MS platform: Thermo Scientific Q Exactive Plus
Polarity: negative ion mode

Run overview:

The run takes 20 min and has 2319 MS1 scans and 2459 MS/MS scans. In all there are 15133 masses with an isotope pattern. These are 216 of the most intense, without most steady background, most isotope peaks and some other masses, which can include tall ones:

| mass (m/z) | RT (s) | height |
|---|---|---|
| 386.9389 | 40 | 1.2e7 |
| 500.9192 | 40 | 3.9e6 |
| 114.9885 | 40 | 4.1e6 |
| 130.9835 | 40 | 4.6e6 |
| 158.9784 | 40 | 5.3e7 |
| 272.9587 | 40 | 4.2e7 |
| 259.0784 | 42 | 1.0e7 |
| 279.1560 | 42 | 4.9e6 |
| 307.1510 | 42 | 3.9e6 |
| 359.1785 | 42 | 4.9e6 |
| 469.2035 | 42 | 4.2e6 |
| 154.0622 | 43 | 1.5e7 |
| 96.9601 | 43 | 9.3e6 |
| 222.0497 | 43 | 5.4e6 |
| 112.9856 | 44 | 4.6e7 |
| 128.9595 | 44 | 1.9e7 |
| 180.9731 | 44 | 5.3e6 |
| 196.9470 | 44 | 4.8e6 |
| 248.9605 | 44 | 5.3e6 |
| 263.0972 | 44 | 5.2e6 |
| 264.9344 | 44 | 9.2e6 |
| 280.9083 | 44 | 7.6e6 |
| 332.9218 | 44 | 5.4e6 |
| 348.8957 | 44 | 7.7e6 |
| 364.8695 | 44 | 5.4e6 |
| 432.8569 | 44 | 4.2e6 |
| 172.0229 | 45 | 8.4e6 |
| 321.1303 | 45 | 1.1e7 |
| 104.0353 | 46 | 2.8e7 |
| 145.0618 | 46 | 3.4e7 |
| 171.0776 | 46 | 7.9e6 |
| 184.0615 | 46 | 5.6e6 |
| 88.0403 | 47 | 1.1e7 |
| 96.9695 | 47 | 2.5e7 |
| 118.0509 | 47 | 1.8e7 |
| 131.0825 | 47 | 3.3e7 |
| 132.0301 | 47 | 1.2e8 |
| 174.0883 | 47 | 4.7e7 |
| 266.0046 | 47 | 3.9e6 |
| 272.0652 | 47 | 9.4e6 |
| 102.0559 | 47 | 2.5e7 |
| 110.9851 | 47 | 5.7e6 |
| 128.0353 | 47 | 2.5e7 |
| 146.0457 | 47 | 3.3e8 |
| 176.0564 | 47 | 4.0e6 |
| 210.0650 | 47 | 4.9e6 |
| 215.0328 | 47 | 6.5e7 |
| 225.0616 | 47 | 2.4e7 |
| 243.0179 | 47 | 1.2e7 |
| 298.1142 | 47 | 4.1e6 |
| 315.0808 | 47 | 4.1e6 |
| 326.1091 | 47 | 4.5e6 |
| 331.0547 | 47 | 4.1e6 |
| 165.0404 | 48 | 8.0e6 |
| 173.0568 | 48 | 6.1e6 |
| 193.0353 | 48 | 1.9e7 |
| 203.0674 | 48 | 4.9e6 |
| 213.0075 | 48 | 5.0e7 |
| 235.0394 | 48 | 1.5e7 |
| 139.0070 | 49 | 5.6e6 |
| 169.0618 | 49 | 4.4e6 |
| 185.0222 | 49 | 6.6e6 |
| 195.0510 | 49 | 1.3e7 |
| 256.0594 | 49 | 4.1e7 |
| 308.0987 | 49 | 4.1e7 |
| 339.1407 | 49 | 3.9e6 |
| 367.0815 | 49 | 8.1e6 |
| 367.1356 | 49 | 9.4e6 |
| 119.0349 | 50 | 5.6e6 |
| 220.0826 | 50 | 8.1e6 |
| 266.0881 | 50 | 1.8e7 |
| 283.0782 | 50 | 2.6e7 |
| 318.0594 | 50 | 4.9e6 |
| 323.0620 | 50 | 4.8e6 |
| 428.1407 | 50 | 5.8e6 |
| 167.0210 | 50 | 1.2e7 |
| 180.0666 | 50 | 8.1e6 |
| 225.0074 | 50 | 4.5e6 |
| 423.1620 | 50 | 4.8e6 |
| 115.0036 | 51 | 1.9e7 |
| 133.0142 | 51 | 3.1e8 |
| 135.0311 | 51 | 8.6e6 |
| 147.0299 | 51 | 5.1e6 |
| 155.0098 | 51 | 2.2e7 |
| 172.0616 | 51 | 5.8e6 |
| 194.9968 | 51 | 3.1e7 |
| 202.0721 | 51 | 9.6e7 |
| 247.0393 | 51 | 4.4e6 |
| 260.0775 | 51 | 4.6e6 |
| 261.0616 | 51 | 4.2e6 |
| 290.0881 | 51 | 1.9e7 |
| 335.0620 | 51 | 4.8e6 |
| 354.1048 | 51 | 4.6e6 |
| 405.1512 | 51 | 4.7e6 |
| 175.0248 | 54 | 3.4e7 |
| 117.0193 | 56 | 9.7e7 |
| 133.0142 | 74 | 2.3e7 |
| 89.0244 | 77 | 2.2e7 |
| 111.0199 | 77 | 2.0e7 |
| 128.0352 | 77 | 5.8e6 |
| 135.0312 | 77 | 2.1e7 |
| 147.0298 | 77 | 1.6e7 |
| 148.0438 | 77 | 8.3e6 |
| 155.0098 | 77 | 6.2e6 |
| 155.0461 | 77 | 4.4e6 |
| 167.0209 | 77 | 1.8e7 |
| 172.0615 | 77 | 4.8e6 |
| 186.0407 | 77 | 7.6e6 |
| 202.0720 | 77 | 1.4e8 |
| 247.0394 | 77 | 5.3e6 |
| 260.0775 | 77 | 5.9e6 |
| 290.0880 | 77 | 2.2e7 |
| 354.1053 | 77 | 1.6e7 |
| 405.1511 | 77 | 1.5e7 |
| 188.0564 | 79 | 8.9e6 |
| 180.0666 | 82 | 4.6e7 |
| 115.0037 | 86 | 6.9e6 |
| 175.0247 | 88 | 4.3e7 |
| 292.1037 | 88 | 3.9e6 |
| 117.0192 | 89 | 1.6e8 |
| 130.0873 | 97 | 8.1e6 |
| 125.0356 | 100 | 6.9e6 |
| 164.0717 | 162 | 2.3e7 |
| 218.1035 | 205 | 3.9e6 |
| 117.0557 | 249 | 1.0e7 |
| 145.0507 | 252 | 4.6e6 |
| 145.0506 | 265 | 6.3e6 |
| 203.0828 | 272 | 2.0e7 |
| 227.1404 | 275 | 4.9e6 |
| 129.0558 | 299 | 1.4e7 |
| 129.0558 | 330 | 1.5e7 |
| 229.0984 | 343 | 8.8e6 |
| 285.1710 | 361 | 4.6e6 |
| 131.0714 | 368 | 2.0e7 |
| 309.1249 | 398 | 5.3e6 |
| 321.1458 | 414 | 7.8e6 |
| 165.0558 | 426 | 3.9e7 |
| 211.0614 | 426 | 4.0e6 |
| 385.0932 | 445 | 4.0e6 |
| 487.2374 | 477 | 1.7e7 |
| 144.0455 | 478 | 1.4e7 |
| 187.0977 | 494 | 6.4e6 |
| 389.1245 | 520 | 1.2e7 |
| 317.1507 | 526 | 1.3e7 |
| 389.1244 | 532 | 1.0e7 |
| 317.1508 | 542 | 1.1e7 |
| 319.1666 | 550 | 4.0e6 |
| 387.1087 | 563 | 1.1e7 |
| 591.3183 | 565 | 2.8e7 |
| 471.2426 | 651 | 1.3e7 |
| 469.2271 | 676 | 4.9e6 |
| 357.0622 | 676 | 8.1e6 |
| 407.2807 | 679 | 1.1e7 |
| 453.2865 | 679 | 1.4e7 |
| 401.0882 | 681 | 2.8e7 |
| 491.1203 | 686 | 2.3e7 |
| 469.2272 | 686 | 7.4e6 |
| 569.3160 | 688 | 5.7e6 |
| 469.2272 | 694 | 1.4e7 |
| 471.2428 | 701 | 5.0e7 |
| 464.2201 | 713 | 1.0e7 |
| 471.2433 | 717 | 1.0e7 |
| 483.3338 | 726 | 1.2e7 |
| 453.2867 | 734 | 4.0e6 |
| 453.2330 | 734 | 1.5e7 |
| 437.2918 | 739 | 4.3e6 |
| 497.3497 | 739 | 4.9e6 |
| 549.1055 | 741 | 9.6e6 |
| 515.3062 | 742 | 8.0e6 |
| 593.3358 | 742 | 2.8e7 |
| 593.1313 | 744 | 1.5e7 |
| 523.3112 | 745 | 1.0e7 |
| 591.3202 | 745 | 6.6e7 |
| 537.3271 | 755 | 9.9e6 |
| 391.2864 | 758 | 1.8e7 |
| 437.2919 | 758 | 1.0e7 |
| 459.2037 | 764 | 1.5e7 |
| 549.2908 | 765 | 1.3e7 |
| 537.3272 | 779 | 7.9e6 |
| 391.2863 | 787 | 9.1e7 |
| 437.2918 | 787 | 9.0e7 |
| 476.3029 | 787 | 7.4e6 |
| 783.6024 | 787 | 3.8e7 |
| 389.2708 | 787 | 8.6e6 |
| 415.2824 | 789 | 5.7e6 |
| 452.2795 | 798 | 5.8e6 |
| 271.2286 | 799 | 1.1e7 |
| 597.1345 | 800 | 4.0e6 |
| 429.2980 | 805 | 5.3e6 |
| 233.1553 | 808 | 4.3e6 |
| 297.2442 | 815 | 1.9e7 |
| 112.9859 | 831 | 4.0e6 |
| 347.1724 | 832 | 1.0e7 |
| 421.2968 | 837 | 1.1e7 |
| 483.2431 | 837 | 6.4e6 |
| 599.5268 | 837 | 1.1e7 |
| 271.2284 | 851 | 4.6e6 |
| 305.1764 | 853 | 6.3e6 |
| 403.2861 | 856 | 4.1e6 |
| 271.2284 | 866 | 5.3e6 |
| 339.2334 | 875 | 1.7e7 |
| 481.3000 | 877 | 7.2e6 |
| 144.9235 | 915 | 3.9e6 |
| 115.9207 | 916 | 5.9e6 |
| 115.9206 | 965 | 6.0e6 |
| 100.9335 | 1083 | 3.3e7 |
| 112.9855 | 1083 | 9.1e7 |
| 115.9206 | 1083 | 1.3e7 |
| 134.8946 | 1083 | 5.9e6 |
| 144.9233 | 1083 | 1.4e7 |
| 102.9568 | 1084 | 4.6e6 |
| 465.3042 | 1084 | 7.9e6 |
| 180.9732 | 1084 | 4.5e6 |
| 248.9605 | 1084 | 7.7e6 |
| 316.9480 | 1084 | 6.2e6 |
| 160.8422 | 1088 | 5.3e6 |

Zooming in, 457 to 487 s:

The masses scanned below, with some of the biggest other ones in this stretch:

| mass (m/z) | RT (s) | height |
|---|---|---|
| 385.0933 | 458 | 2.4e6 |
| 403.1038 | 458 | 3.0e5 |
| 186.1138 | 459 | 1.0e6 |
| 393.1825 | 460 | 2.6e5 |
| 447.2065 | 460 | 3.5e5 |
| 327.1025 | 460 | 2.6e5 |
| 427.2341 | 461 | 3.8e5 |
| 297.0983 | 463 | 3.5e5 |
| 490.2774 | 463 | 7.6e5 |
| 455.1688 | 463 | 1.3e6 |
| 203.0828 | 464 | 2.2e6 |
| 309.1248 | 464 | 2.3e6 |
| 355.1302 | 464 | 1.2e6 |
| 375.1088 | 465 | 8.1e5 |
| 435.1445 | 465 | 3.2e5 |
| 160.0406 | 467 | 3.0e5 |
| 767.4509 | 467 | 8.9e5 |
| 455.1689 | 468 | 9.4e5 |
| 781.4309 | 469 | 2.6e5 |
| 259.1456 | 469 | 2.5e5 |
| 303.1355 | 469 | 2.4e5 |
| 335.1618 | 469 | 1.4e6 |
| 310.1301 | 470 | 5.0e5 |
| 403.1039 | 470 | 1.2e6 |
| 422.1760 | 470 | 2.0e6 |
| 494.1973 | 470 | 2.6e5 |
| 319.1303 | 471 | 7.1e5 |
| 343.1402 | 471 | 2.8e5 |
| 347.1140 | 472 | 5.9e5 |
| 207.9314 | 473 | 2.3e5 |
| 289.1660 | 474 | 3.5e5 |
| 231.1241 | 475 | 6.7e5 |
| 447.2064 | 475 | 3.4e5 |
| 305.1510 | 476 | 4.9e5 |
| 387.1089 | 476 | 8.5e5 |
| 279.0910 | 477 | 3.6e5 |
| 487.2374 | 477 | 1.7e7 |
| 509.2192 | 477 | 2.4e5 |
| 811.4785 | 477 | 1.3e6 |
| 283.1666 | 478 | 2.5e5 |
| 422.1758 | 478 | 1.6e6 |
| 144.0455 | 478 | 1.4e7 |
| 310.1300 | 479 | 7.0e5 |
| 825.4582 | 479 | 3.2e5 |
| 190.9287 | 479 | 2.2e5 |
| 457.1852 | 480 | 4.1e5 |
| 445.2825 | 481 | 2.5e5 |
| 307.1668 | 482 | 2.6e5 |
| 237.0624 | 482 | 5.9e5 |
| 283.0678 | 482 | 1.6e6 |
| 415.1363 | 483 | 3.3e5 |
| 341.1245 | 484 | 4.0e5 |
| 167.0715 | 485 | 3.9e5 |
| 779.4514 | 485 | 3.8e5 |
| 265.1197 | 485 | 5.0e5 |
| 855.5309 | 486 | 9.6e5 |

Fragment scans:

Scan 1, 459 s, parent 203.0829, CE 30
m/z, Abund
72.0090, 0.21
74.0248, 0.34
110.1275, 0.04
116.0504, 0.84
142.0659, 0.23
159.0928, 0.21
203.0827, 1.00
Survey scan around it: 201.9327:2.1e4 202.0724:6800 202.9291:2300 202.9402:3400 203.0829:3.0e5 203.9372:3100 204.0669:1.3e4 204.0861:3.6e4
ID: Tryptophan, C11H12N2O2, [M-H]-, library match (level 2). SMILES NC(Cc1c[nH]c2ccccc12)C(=O)O

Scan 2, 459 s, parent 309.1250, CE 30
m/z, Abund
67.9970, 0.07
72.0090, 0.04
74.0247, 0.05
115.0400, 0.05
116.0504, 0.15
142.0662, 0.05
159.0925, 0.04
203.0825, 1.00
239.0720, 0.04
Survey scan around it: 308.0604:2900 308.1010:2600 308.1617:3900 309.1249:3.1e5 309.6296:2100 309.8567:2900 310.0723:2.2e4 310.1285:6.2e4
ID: Likely O=C(O)C(Cc1c[nH]c2ccccc12)NCc1ccccc1O or a close isomer (C18H18N2O3, [M-H]-). Confidence 0.84.

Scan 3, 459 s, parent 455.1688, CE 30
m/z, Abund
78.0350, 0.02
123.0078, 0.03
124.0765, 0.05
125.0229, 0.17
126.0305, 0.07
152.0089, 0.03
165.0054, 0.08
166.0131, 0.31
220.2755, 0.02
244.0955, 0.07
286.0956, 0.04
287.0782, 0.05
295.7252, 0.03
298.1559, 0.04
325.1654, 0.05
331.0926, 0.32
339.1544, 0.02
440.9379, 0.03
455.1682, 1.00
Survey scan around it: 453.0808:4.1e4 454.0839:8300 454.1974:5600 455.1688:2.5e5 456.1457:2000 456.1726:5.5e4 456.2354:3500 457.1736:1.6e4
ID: Not annotated.

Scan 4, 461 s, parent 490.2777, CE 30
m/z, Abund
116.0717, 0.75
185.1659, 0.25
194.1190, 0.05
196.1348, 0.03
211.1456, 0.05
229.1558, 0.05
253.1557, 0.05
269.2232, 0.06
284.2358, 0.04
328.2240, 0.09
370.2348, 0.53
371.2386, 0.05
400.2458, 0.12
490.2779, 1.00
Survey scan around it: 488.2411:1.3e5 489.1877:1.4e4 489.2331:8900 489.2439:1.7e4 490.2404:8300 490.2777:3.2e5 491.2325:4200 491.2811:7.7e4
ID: Peaks explained: 400.2458 C19H34N3O6-, 370.2348 C18H32N3O5-, 185.1659 C10H21N2O-, 116.0717 C5H10NO2-. Ion formula probably C22H40N3O9-. Confidence 0.51.

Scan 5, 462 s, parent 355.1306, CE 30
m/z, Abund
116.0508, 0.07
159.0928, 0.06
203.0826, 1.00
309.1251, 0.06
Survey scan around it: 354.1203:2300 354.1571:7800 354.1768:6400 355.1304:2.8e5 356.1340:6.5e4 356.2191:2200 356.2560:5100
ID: Elutes with scan 2, and together they fit one molecule, C18H18N2O3, as [M-H]- there and [M+HCOO]- here. So this ion is probably C19H19N2O5-.

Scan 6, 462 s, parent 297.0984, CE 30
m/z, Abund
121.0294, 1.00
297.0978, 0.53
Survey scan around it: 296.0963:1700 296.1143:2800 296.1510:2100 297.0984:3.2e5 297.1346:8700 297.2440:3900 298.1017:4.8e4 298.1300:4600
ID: C14H17O7-; most likely C14H18O7 as [M-H]-. No structure assigned. Confidence 0.85. Likely class: Benzene and substituted derivatives.
Chance of each structure for C14H18O7 [M-H]-:
- 4-[2-[2-(2-hydroxyethoxy)ethoxy]ethoxycarbonyl]benzoic acid, O=C(O)c1ccc(C(=O)OCCOCCOCCO)cc1 0.49
- 3-[2-[2-(2-hydroxyethoxy)ethoxy]ethoxycarbonyl]benzoic acid, O=C(O)c1cccc(C(=O)OCCOCCOCCO)c1 0.12
- something else 0.39

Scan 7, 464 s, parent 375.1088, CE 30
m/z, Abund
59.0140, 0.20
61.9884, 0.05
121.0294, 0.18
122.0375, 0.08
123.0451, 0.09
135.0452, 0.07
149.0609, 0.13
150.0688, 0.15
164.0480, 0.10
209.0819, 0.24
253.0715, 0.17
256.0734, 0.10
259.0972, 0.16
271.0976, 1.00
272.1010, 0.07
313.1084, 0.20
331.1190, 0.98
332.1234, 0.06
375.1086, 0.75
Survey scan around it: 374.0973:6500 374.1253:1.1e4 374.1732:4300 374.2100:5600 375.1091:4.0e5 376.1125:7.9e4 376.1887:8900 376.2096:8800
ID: C19H19O8-; most likely C19H20O8 as [M-H]-. No structure assigned. Confidence 0.98.

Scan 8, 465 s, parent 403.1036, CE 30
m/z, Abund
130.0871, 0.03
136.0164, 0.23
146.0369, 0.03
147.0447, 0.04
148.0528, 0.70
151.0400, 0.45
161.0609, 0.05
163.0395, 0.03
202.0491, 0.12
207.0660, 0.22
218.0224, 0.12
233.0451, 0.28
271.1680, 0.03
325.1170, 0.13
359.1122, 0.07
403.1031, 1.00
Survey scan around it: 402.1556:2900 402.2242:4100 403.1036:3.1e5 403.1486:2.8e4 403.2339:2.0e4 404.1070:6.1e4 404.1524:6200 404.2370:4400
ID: C20H19O9-; most likely C20H20O9 as [M-H]-. No structure assigned. Confidence 0.98.
Chance of each structure for C20H20O9 [M-H]-:
- COc1cc(C2OC(c3ccc(O)c(OC)c3)C(C(=O)O)C2C(=O)O)ccc1O 0.21
- something else 0.79

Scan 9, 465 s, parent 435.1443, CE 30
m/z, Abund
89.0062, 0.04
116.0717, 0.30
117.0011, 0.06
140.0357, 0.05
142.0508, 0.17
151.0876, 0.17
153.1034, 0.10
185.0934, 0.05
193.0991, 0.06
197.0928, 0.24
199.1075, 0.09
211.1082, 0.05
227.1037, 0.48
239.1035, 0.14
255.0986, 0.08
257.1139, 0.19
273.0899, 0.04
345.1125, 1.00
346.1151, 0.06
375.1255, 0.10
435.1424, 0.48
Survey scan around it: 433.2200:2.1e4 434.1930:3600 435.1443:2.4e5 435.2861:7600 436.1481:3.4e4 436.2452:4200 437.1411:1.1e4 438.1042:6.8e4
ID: Unknown.

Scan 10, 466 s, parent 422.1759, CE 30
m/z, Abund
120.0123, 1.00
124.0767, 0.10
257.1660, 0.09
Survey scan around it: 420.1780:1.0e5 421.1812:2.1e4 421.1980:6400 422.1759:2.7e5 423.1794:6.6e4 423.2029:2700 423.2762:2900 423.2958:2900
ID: C20H28N3O5S-; most likely C20H29N3O5S as [M-H]-. No structure assigned. Confidence 0.85.

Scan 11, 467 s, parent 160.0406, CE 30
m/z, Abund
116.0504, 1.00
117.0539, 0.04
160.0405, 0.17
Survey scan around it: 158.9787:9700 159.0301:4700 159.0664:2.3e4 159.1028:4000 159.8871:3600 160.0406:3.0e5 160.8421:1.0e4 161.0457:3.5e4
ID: C9H6NO2-; most likely C9H7NO2 as [M-H]-. No structure assigned. Confidence 0.97.
Chance of each structure for C9H7NO2 [M-H]-:
- Indole-3-carboxylic acid, O=C(O)c1c[nH]c2ccccc12 0.10
- Indole-2-carboxylic acid, O=C(O)c1cc2ccccc2[nH]1 0.09
- 2H-isoindole-4-carboxylic acid, O=C(O)c1cccc2c[nH]cc12 0.03
- Indole-5-carboxylic acid, O=C(O)c1ccc2[nH]ccc2c1 0.03
- something else 0.75

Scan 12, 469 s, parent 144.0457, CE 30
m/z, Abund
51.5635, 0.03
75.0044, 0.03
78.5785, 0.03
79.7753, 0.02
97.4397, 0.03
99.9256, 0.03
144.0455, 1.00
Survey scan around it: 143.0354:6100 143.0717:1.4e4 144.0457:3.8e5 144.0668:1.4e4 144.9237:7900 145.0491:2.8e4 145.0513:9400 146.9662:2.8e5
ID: Ion formula probably C9H6NO-. This scan alone may not settle the call.

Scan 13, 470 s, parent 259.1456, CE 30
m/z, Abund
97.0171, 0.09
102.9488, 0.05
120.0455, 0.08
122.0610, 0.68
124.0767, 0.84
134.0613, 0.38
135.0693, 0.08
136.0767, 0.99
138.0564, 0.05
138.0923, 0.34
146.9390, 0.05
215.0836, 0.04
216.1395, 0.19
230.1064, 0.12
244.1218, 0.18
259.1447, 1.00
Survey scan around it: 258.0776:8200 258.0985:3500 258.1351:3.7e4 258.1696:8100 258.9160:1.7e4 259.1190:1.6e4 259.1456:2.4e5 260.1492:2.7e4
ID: Composition C15H19N2O2-; not identified further. Confidence 1.00.

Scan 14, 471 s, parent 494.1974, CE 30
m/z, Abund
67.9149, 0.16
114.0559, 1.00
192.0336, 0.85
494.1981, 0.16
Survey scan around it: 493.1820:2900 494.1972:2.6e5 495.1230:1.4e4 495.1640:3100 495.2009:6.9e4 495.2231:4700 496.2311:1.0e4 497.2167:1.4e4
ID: Tentative formulas, best first: C23H32N3O7S- 0.58. The first would be C23H33N3O7S as [M-H]-.

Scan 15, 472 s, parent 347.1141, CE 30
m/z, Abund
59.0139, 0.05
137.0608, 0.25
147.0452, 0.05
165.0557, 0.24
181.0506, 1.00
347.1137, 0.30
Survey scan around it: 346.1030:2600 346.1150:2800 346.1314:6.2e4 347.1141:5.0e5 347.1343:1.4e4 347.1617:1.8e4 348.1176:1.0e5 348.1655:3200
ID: Composition C18H19O7-; not identified further. Confidence 0.99.

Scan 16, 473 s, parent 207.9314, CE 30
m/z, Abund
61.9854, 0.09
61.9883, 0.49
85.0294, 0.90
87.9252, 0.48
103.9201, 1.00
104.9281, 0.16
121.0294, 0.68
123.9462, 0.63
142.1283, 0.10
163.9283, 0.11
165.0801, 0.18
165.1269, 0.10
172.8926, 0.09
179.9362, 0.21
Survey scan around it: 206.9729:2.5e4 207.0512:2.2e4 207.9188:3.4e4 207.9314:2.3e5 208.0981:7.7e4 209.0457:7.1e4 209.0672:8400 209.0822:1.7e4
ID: Likely inorganic or metal-containing ion. Confidence 0.80.

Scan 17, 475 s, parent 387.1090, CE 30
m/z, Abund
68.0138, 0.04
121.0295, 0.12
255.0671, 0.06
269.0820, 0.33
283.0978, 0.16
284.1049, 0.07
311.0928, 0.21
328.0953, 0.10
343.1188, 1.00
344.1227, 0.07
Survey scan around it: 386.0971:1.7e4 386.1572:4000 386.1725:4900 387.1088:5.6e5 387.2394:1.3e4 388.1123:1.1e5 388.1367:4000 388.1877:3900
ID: C20H19O8-; most likely C20H20O8 as [M-H]-. No structure assigned. Confidence 0.99.
Chance of each structure for C20H20O8 [M-H]-:
- COc1cc(C2Oc3c(OC)cc(CCC(=O)O)cc3C2C(=O)O)ccc1O (in silico) 0.13
- COc1ccc(C2OC(=O)c3cc(OC)c(OC)cc3C2C(=O)O)cc1OC 0.06
- something else 0.81

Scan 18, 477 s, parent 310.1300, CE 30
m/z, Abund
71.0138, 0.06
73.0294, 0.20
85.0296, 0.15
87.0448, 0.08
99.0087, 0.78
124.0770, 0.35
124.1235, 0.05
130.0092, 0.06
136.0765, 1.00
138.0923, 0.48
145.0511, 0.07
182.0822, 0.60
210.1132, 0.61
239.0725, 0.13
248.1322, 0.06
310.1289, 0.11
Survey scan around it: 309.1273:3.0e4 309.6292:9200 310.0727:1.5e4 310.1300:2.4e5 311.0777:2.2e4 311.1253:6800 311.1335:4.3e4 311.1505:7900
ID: Composition C15H20NO6-; not identified further. Confidence 0.96.

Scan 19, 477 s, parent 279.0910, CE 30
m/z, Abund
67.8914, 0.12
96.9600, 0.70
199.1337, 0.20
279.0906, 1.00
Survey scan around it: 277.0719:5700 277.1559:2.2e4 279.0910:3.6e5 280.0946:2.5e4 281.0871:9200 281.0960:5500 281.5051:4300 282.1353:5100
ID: Ion formula probably C11H19O6S-. Confidence 0.75.

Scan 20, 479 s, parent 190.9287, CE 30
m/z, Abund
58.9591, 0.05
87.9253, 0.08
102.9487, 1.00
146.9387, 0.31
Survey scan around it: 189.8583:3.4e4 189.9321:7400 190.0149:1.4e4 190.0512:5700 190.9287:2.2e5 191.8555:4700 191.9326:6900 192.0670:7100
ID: Likely inorganic or metal-containing ion. Confidence 0.80.

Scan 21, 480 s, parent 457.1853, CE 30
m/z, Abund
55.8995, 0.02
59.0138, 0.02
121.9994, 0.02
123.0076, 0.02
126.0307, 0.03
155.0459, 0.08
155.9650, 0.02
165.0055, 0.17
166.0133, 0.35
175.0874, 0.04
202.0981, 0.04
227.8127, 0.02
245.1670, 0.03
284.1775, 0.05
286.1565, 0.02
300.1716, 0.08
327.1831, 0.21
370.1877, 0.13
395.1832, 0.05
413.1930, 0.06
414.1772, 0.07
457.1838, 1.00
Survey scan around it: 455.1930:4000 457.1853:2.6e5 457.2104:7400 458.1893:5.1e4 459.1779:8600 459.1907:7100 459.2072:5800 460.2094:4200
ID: Unassigned.

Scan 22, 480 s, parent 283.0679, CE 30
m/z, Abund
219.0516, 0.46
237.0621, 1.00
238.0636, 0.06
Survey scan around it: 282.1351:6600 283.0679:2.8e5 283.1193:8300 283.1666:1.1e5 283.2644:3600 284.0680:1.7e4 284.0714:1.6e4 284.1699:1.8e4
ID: Tentative formulas, best first: C9H15O10- 0.76; C10H11N4O6- 0.23. Mass differences fit CH2O2 to 237.0621, CH2O2 + H2O to 219.0516.

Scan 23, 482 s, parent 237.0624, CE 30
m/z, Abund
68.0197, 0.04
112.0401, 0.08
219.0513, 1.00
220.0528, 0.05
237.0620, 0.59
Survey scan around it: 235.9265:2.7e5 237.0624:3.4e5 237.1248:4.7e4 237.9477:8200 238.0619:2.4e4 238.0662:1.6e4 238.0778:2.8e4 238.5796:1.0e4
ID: Tentative formulas, best first: C8H13O8- 0.75; C9H9N4O4- 0.14; C9H17O3S2- 0.12. The first would be C8H14O8 as [M-H]-. Mass differences fit H2O to 219.0513.

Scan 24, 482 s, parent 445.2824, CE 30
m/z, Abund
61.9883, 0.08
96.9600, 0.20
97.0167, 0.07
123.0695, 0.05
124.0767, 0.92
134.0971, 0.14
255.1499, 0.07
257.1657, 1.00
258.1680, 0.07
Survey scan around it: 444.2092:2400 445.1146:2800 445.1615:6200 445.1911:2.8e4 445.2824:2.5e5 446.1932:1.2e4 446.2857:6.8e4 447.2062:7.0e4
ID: Tentative formulas, best first: C24H37N4O4- 0.60. The first would be C24H38N4O4 as [M-H]-.

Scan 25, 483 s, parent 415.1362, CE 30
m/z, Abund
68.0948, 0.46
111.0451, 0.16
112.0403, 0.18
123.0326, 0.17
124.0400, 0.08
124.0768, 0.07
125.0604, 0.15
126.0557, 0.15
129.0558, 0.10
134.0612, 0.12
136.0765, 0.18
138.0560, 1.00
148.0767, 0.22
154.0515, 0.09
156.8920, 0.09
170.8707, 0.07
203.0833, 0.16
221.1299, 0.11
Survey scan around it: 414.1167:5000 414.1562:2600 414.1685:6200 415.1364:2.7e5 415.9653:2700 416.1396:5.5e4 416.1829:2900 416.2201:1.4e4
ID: No confident match or formula.

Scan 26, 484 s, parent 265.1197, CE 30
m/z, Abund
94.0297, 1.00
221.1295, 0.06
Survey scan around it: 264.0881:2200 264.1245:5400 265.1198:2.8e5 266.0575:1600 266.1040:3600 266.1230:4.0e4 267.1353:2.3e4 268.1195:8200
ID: Level 4: C13H18N2O4 | [M-H]-.

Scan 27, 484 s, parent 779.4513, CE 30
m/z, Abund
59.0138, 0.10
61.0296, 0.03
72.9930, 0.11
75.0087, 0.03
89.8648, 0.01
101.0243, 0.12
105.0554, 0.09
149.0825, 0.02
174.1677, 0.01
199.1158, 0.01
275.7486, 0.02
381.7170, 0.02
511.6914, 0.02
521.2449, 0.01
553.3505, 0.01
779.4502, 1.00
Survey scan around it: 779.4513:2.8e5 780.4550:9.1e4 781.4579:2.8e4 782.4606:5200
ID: Unknown.

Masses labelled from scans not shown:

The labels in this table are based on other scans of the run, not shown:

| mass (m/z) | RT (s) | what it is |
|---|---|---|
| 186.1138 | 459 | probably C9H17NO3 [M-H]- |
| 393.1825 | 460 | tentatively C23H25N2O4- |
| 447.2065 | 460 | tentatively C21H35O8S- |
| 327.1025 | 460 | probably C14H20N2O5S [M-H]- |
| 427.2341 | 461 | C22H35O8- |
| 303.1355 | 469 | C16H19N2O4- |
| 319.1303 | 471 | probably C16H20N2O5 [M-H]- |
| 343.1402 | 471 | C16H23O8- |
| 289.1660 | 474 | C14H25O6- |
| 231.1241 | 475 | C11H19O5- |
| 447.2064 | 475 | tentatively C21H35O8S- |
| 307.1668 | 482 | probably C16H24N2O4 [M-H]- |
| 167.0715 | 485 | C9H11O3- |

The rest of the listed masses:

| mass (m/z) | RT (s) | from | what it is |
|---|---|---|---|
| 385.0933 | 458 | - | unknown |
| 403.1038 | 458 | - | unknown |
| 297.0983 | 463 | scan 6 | probably C14H18O7 [M-H]- |
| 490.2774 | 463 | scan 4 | tentatively C22H40N3O9- |
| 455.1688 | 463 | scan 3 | unknown |
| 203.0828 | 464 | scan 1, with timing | putatively Tryptophan, C11H12N2O2 [M-H]-, though it may just be an in-source fragment of the molecule that gives 309.1248 (likely O=C(O)C(Cc1c[nH]c2ccccc12)NCc1ccccc1O or an isomer) |
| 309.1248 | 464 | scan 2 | likely O=C(O)C(Cc1c[nH]c2ccccc12)NCc1ccccc1O or an isomer, C18H18N2O3 [M-H]- |
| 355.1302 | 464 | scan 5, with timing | probably [M+HCOO]- of the molecule that gives 309.1248 (likely O=C(O)C(Cc1c[nH]c2ccccc12)NCc1ccccc1O or an isomer) |
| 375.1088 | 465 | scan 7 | probably C19H20O8 [M-H]- |
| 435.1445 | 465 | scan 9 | unknown |
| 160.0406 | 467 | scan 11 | probably C9H7NO2 [M-H]- |
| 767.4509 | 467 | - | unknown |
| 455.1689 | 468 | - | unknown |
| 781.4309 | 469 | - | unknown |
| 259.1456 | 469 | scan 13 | C15H19N2O2- |
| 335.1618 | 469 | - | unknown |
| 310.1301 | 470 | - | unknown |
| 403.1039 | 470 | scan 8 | probably C20H20O9 [M-H]- |
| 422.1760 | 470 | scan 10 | probably C20H29N3O5S [M-H]- |
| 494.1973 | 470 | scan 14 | unknown |
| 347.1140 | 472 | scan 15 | C18H19O7- |
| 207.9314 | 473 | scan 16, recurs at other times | probably an inorganic or metal-containing ion (perhaps background, or a peak's tail) |
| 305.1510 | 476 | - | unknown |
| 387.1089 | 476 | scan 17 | probably C20H20O8 [M-H]- |
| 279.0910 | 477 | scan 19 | tentatively C11H19O6S- |
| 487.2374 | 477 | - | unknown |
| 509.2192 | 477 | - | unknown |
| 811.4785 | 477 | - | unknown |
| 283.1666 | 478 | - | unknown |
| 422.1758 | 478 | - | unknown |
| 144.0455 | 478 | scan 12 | tentatively C9H6NO- |
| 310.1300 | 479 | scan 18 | C15H20NO6- |
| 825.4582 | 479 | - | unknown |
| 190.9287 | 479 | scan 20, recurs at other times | probably an inorganic or metal-containing ion (perhaps background, or a peak's tail) |
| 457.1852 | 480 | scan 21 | unknown |
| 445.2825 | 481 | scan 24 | unknown |
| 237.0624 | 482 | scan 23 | unknown |
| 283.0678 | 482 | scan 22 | unknown |
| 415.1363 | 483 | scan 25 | unknown |
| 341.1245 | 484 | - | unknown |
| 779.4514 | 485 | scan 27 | unknown |
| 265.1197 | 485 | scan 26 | probably C13H18N2O4 [M-H]- |
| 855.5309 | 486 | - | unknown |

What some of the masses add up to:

- At 464 s, 2 masses probably come from one molecule, likely O=C(O)C(Cc1c[nH]c2ccccc12)NCc1ccccc1O or an isomer (C18H18N2O3): 309.1248 [M-H]- and 355.1302 [M+HCOO]-.